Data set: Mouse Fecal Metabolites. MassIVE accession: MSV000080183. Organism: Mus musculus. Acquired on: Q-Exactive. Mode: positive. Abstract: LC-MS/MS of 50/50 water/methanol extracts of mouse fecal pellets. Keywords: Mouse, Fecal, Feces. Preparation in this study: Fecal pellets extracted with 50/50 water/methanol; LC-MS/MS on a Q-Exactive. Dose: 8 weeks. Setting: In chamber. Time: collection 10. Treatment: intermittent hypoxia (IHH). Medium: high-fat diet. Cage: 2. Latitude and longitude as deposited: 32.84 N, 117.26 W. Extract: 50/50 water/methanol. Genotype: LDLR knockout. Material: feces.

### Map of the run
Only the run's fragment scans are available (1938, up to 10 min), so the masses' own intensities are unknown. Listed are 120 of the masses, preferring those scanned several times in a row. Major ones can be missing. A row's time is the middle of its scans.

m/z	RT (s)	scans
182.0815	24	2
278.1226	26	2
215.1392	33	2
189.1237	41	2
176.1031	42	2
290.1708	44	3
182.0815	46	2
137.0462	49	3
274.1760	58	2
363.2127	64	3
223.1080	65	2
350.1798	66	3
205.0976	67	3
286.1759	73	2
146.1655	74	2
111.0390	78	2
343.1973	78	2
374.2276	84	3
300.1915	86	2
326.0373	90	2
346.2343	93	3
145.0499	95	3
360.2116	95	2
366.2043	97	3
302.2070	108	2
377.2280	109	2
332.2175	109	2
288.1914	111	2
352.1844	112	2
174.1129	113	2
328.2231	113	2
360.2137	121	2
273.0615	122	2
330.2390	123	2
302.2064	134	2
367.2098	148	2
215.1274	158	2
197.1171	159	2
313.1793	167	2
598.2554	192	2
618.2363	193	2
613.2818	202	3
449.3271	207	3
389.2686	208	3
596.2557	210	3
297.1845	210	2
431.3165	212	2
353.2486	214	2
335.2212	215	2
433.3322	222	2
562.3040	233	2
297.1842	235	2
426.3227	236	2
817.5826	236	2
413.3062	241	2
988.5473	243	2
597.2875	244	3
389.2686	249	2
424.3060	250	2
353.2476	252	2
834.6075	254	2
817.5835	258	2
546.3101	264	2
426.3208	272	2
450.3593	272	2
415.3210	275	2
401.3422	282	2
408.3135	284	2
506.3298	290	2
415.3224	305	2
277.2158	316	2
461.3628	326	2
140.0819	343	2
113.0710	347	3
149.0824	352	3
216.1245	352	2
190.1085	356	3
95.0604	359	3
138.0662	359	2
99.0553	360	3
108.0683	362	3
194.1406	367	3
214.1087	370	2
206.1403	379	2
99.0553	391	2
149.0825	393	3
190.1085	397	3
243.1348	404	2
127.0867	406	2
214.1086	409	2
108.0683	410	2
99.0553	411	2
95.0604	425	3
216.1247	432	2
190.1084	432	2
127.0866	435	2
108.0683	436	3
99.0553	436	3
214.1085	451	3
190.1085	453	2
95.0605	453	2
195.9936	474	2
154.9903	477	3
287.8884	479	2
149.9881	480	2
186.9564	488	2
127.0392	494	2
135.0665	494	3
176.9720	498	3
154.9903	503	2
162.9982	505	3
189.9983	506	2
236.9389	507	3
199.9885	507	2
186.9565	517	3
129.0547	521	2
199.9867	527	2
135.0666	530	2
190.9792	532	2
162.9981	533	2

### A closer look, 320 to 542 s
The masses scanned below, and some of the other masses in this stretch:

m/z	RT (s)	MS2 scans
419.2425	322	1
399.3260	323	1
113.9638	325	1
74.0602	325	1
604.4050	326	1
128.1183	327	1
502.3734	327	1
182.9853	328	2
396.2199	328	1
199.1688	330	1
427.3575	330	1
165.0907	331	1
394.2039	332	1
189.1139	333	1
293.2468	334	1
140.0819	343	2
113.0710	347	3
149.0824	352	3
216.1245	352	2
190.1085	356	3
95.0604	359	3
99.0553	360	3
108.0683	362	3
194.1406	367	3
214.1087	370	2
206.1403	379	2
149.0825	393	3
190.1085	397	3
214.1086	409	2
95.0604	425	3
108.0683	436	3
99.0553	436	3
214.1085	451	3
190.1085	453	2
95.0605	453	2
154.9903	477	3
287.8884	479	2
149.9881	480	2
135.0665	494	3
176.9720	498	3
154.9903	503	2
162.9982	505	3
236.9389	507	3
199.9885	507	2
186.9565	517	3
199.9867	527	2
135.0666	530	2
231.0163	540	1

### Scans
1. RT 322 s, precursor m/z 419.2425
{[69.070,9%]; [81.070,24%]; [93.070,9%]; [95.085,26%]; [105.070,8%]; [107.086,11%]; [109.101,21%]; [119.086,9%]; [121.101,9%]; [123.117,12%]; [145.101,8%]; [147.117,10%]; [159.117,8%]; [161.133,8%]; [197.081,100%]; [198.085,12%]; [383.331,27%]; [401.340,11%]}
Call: Likely formula C24H34O6 ([M+H]+, ion C24H35O6+). Likely class: Prenol lipids.
Peak formulas, by exact mass:
  69.070: C5H9+
  81.070: C6H9+
  93.070: C7H9+
  95.085: C7H11+
  105.070: C8H9+
  107.086: C8H11+
  109.101: C8H13+
  119.086: C9H11+
  121.101: C9H13+
  123.117: C9H15+
  145.101: C11H13+
  147.117: C11H15+
  159.117: C12H15+
  161.133: C12H17+
  197.081: C10H13O4+

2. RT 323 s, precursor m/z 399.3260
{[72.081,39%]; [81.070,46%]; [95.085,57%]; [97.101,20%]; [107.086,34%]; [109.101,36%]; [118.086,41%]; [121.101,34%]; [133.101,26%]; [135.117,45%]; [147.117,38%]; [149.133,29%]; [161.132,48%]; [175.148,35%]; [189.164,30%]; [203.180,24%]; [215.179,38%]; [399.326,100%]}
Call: Likely formula C27H46O4 ([M+H-2H2O]+, ion C27H43O2+). Likely class: Steroids and steroid derivatives.
Peak formulas, by exact mass:
  81.070: C6H9+
  95.085: C7H11+
  97.101: C7H13+
  107.086: C8H11+
  109.101: C8H13+
  121.101: C9H13+
  133.101: C10H13+
  135.117: C10H15+
  147.117: C11H15+
  149.133: C11H17+
  161.132: C12H17+
  175.148: C13H19+
  189.164: C14H21+
  203.180: C15H23+
  215.179: C16H23+
  399.326: precursor
Candidates, with the chance of each:
  0.21 3beta,7beta-Dihydroxy-5beta-cholestan-26-oic acid, CC(CCCC(C)C1CCC2C3C(O)CC4CC(O)CCC4(C)C3CCC12C)C(=O)O as [M+H-2H2O]+
  0.20 3-hydroxy-5-cholestenoic acid, CC(CCCC(C)C1CCC2C3CC=C4CC(O)CCC4(C)C3CCC12C)C(=O)O as [M+H-H2O]+
  0.59 something else

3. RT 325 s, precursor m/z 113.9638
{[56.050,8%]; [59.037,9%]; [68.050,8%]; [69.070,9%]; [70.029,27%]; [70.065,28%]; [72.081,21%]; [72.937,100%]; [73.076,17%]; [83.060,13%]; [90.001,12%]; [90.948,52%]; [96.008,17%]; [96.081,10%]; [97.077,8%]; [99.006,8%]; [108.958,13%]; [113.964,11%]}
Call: Likely iron adduct ion: FeC2H4NO+.

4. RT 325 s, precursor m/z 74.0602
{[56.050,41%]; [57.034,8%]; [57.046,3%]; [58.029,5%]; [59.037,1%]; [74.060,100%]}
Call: Likely formula C3H7NO ([M+H]+, ion C3H8NO+).
Peak formulas, by exact mass:
  56.050: C3H6N+
  57.034: C3H5O+
  58.029: C2H4NO+
  74.060: precursor
Candidates for C3H7NO [M+H]+, with the chance of each:
  0.42 Aminoacetone, CC(=O)CN
  0.06 Acetone oxime, CC(C)=NO
  0.03 N-Methylacetamide, CNC(C)=O
  0.03 3-Aminopropanal, NCCC=O
  0.46 something else

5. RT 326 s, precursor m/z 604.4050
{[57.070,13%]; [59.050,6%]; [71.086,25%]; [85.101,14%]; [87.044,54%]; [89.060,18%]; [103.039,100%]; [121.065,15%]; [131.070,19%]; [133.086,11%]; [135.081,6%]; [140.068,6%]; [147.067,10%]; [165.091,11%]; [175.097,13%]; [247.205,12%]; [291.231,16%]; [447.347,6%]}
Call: Tentatively CCCCCCCCCc1ccc(OCCOCCOCCOCCOCCOCCOCCOCC(=O)O)cc1 or a related isomer (C31H54O10, [M+NH4]+). Likely class: Phenol ethers.
Peak formulas, by exact mass:
  57.070: C4H9+
  59.050: C3H7O+
  71.086: C5H11+
  85.101: C6H13+
  87.044: C4H7O2+
  89.060: C4H9O2+
  103.039: C4H7O3+
  121.065: C8H9O+
  131.070: C6H11O3+
  133.086: C6H13O3+
  135.081: C9H11O+
  165.091: C10H13O2+
  175.097: C8H15O4+
  247.205: C17H27O+
  291.231: C19H31O2+
  447.347: C28H47O4+
Candidates for C31H54O10 [M+NH4]+, with the chance of each:
  0.39 CCCCCCCCCc1ccc(OCCOCCOCCOCCOCCOCCOCCOCC(=O)O)cc1
  0.05 CCC(C)CCC(CC)c1ccc(OCCOCCOCCOCCOCCOCCOCCOCC(=O)O)cc1
  0.03 CCCCCCC(C)(C)c1ccc(OCCOCCOCCOCCOCCOCCOCCOCC(=O)O)cc1 (in silico)
  0.53 something else

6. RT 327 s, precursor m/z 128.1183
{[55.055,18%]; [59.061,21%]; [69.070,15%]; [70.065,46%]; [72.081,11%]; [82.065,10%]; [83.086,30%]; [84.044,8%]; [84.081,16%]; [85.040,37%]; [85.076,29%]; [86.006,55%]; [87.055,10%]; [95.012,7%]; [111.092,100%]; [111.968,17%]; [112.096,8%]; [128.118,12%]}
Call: Likely formula C6H13N3 ([M+H]+, ion C6H14N3+).
Peak formulas, by exact mass:
  55.055: C4H7+
  59.061: C2H7N2+
  69.070: C5H9+
  70.065: C4H8N+
  72.081: C4H10N+
  82.065: C5H8N+
  84.081: C5H10N+
  85.076: C4H9N2+
  111.092: C6H11N2+
  128.118: precursor

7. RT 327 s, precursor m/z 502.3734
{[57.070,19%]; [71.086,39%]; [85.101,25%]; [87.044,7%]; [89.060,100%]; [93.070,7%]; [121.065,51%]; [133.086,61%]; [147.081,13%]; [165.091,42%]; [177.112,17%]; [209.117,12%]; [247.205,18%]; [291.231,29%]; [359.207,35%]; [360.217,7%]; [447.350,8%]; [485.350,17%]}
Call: Likely formula C27H48O7 ([M+NH4]+, ion C27H52NO7+). Likely class: Benzene and substituted derivatives.
Peak formulas, by exact mass:
  57.070: C4H9+
  71.086: C5H11+
  85.101: C6H13+
  87.044: C4H7O2+
  93.070: C7H9+
  121.065: C8H9O+
  147.081: C10H11O+
  165.091: C10H13O2+
  209.117: C12H17O3+
  247.205: C17H27O+
  359.207: C18H31O7+
  485.350: C27H49O7+
Candidates for C27H48O7 [M+NH4]+, with the chance of each:
  0.21 CCCCCCC(C)(C)c1ccc(OCCOCCOCCOCCOCCOCCO)cc1
  0.14 CCCCCCCCCc1ccc(OCCOCCOCCOCCOCCOCCO)cc1
  0.65 something else

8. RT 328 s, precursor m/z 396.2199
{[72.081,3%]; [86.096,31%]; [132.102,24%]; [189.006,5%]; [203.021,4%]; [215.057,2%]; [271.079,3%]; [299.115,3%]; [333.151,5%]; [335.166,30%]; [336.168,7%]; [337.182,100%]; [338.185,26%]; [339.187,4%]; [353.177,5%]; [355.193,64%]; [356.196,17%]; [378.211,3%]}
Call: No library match. Formula candidates: C21H34NO4S+ 0.73. Top candidate: [M+H]+ of C21H33NO4S. If C21H34NO4S+: peaks explained: 355.193 C19H31O4S+, 353.177 C19H29O4S+, 337.182 C19H29O3S+, 335.166 C19H27O3S+, 333.151 C19H25O3S+, 132.102 C6H14NO2+, 86.096 C5H12N+.

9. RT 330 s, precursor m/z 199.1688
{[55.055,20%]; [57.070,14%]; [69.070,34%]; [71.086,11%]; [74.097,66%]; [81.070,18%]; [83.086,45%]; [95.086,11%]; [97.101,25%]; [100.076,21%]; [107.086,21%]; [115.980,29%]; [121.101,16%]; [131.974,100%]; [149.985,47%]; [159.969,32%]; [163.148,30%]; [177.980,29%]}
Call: Likely formula C12H22O2 ([M+H]+, ion C12H23O2+). Some main peaks are unassigned, so the spectrum may be mixed.

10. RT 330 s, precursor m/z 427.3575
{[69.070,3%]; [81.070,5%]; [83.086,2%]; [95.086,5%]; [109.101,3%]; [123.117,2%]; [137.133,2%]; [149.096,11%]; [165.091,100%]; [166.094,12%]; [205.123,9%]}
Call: Likely formula C29H46O2 ([M+H]+, ion C29H47O2+).
Peak formulas, by exact mass:
  81.070: C6H9+
  95.086: C7H11+
  149.096: C10H13O+
  165.091: C10H13O2+
  205.123: C13H17O2+
Candidates for C29H46O2 [M+H]+, with the chance of each:
  0.46 CC(C)=CCCC(C)=CCCC(C)CCCC1(C)CCc2c(C)c(O)c(C)c(C)c2O1
  0.06 CC(C)=CCCC(C)=CCCC(C)=CCCC(C)CCc1c(C)c(O)c(C)c(C)c1O
  0.48 something else

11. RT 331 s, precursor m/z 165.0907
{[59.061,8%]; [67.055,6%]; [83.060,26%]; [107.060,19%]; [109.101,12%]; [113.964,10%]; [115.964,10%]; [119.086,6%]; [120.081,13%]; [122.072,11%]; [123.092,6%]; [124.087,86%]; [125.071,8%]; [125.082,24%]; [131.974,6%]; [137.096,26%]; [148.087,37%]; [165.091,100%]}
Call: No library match. No confident formula. Mass differences fit CO to 137.096. By mass alone: 123.092 C7H11N2+, 120.081 C8H10N+, 119.086 C9H11+, 109.101 C8H13+, 107.060 C6H7N2+, 67.055 C5H7+, 59.061 C2H7N2+. Commonly read as 120.081 (phenylalanine immonium), though other structures fit.

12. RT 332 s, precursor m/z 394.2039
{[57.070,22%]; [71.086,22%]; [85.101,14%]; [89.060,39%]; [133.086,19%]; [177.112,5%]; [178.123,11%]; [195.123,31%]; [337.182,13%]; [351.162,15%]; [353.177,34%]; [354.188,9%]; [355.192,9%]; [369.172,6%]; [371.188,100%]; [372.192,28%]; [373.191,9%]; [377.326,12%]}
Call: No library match. No confident formula. By mass alone: 89.060 C4H9O2+, 85.101 C6H13+, 71.086 C5H11+, 57.070 C4H9+. Commonly read as 89.060 (polyethylene glycol unit), though other structures fit.

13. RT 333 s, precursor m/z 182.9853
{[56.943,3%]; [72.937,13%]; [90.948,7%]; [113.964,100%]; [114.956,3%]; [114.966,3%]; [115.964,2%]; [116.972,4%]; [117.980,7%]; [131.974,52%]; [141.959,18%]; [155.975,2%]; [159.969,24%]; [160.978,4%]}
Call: Likely inorganic or metal-containing ion.

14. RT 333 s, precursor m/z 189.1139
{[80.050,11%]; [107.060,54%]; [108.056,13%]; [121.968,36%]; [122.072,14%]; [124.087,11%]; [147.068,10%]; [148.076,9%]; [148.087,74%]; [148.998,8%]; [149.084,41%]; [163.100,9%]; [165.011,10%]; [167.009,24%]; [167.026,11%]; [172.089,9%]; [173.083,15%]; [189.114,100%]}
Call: Tentative composition C10H13N4+.
Peak formulas, by exact mass:
  80.050: C5H6N+
  107.060: C6H7N2+
  108.056: C5H6N3+
  122.072: C6H8N3+
  124.087: C6H10N3+
  148.087: C8H10N3+
  173.083: C9H9N4+
  189.114: precursor

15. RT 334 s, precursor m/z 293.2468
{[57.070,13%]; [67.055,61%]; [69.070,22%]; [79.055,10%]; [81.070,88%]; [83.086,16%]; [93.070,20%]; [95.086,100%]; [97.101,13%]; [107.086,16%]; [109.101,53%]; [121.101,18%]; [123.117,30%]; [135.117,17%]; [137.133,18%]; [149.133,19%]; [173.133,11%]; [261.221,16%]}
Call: Tentatively the lipid FA 18:3 methyl ester (C19H32O2, [M+H]+).
Peak formulas, by exact mass:
  57.070: C4H9+
  67.055: C5H7+
  69.070: C5H9+
  79.055: C6H7+
  81.070: C6H9+
  83.086: C6H11+
  93.070: C7H9+
  95.086: C7H11+
  97.101: C7H13+
  107.086: C8H11+
  109.101: C8H13+
  121.101: C9H13+
  123.117: C9H15+
  135.117: C10H15+
  137.133: C10H17+
  149.133: C11H17+
  261.221: C18H29O+

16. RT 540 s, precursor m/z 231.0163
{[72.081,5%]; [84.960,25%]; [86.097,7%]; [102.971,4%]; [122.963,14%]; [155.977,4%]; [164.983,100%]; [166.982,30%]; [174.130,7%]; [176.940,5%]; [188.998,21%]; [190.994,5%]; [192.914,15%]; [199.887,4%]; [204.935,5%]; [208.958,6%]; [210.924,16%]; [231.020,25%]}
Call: Likely inorganic or metal-containing ion.

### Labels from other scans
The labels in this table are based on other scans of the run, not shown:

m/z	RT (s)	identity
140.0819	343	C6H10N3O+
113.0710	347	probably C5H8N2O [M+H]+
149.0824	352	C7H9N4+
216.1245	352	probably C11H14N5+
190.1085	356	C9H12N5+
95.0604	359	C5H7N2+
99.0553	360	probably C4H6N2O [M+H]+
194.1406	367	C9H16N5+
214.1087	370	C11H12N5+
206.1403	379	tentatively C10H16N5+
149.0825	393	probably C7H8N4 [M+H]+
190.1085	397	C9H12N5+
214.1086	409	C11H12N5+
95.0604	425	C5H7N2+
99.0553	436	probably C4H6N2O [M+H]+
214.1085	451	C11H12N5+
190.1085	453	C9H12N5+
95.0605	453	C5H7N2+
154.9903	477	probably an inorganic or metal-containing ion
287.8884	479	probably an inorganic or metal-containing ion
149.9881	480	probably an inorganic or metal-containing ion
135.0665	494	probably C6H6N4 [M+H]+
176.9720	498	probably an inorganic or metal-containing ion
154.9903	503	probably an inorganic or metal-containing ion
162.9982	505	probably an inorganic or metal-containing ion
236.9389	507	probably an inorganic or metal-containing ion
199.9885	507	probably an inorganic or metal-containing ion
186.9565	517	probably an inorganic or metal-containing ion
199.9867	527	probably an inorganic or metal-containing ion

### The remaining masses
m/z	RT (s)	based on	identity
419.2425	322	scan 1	probably C24H34O6 [M+H]+
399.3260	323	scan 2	probably C27H46O4 [M+H-2H2O]+
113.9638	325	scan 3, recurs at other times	probably an iron adduct ion (perhaps background, or a peak's tail)
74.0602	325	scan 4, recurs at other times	probably C3H7NO [M+H]+ (perhaps background, or a peak's tail)
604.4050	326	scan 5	tentatively CCCCCCCCCc1ccc(OCCOCCOCCOCCOCCOCCOCCOCC(=O)O)cc1 or an isomer, C31H54O10 [M+NH4]+, usually a lab contaminant
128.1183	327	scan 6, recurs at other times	probably C6H13N3 [M+H]+ (perhaps background, or a peak's tail)
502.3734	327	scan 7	probably C27H48O7 [M+NH4]+
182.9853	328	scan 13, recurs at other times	probably an inorganic or metal-containing ion (perhaps background, or a peak's tail)
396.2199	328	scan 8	unassigned
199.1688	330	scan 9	probably C12H22O2 [M+H]+ (the spectrum may be mixed)
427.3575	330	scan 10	probably C29H46O2 [M+H]+
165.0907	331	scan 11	unassigned
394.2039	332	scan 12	unassigned
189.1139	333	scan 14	tentatively C10H13N4+
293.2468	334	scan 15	tentatively FA 18:3 methyl ester, C19H32O2 [M+H]+
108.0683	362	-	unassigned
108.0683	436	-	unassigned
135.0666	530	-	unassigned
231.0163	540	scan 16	probably an inorganic or metal-containing ion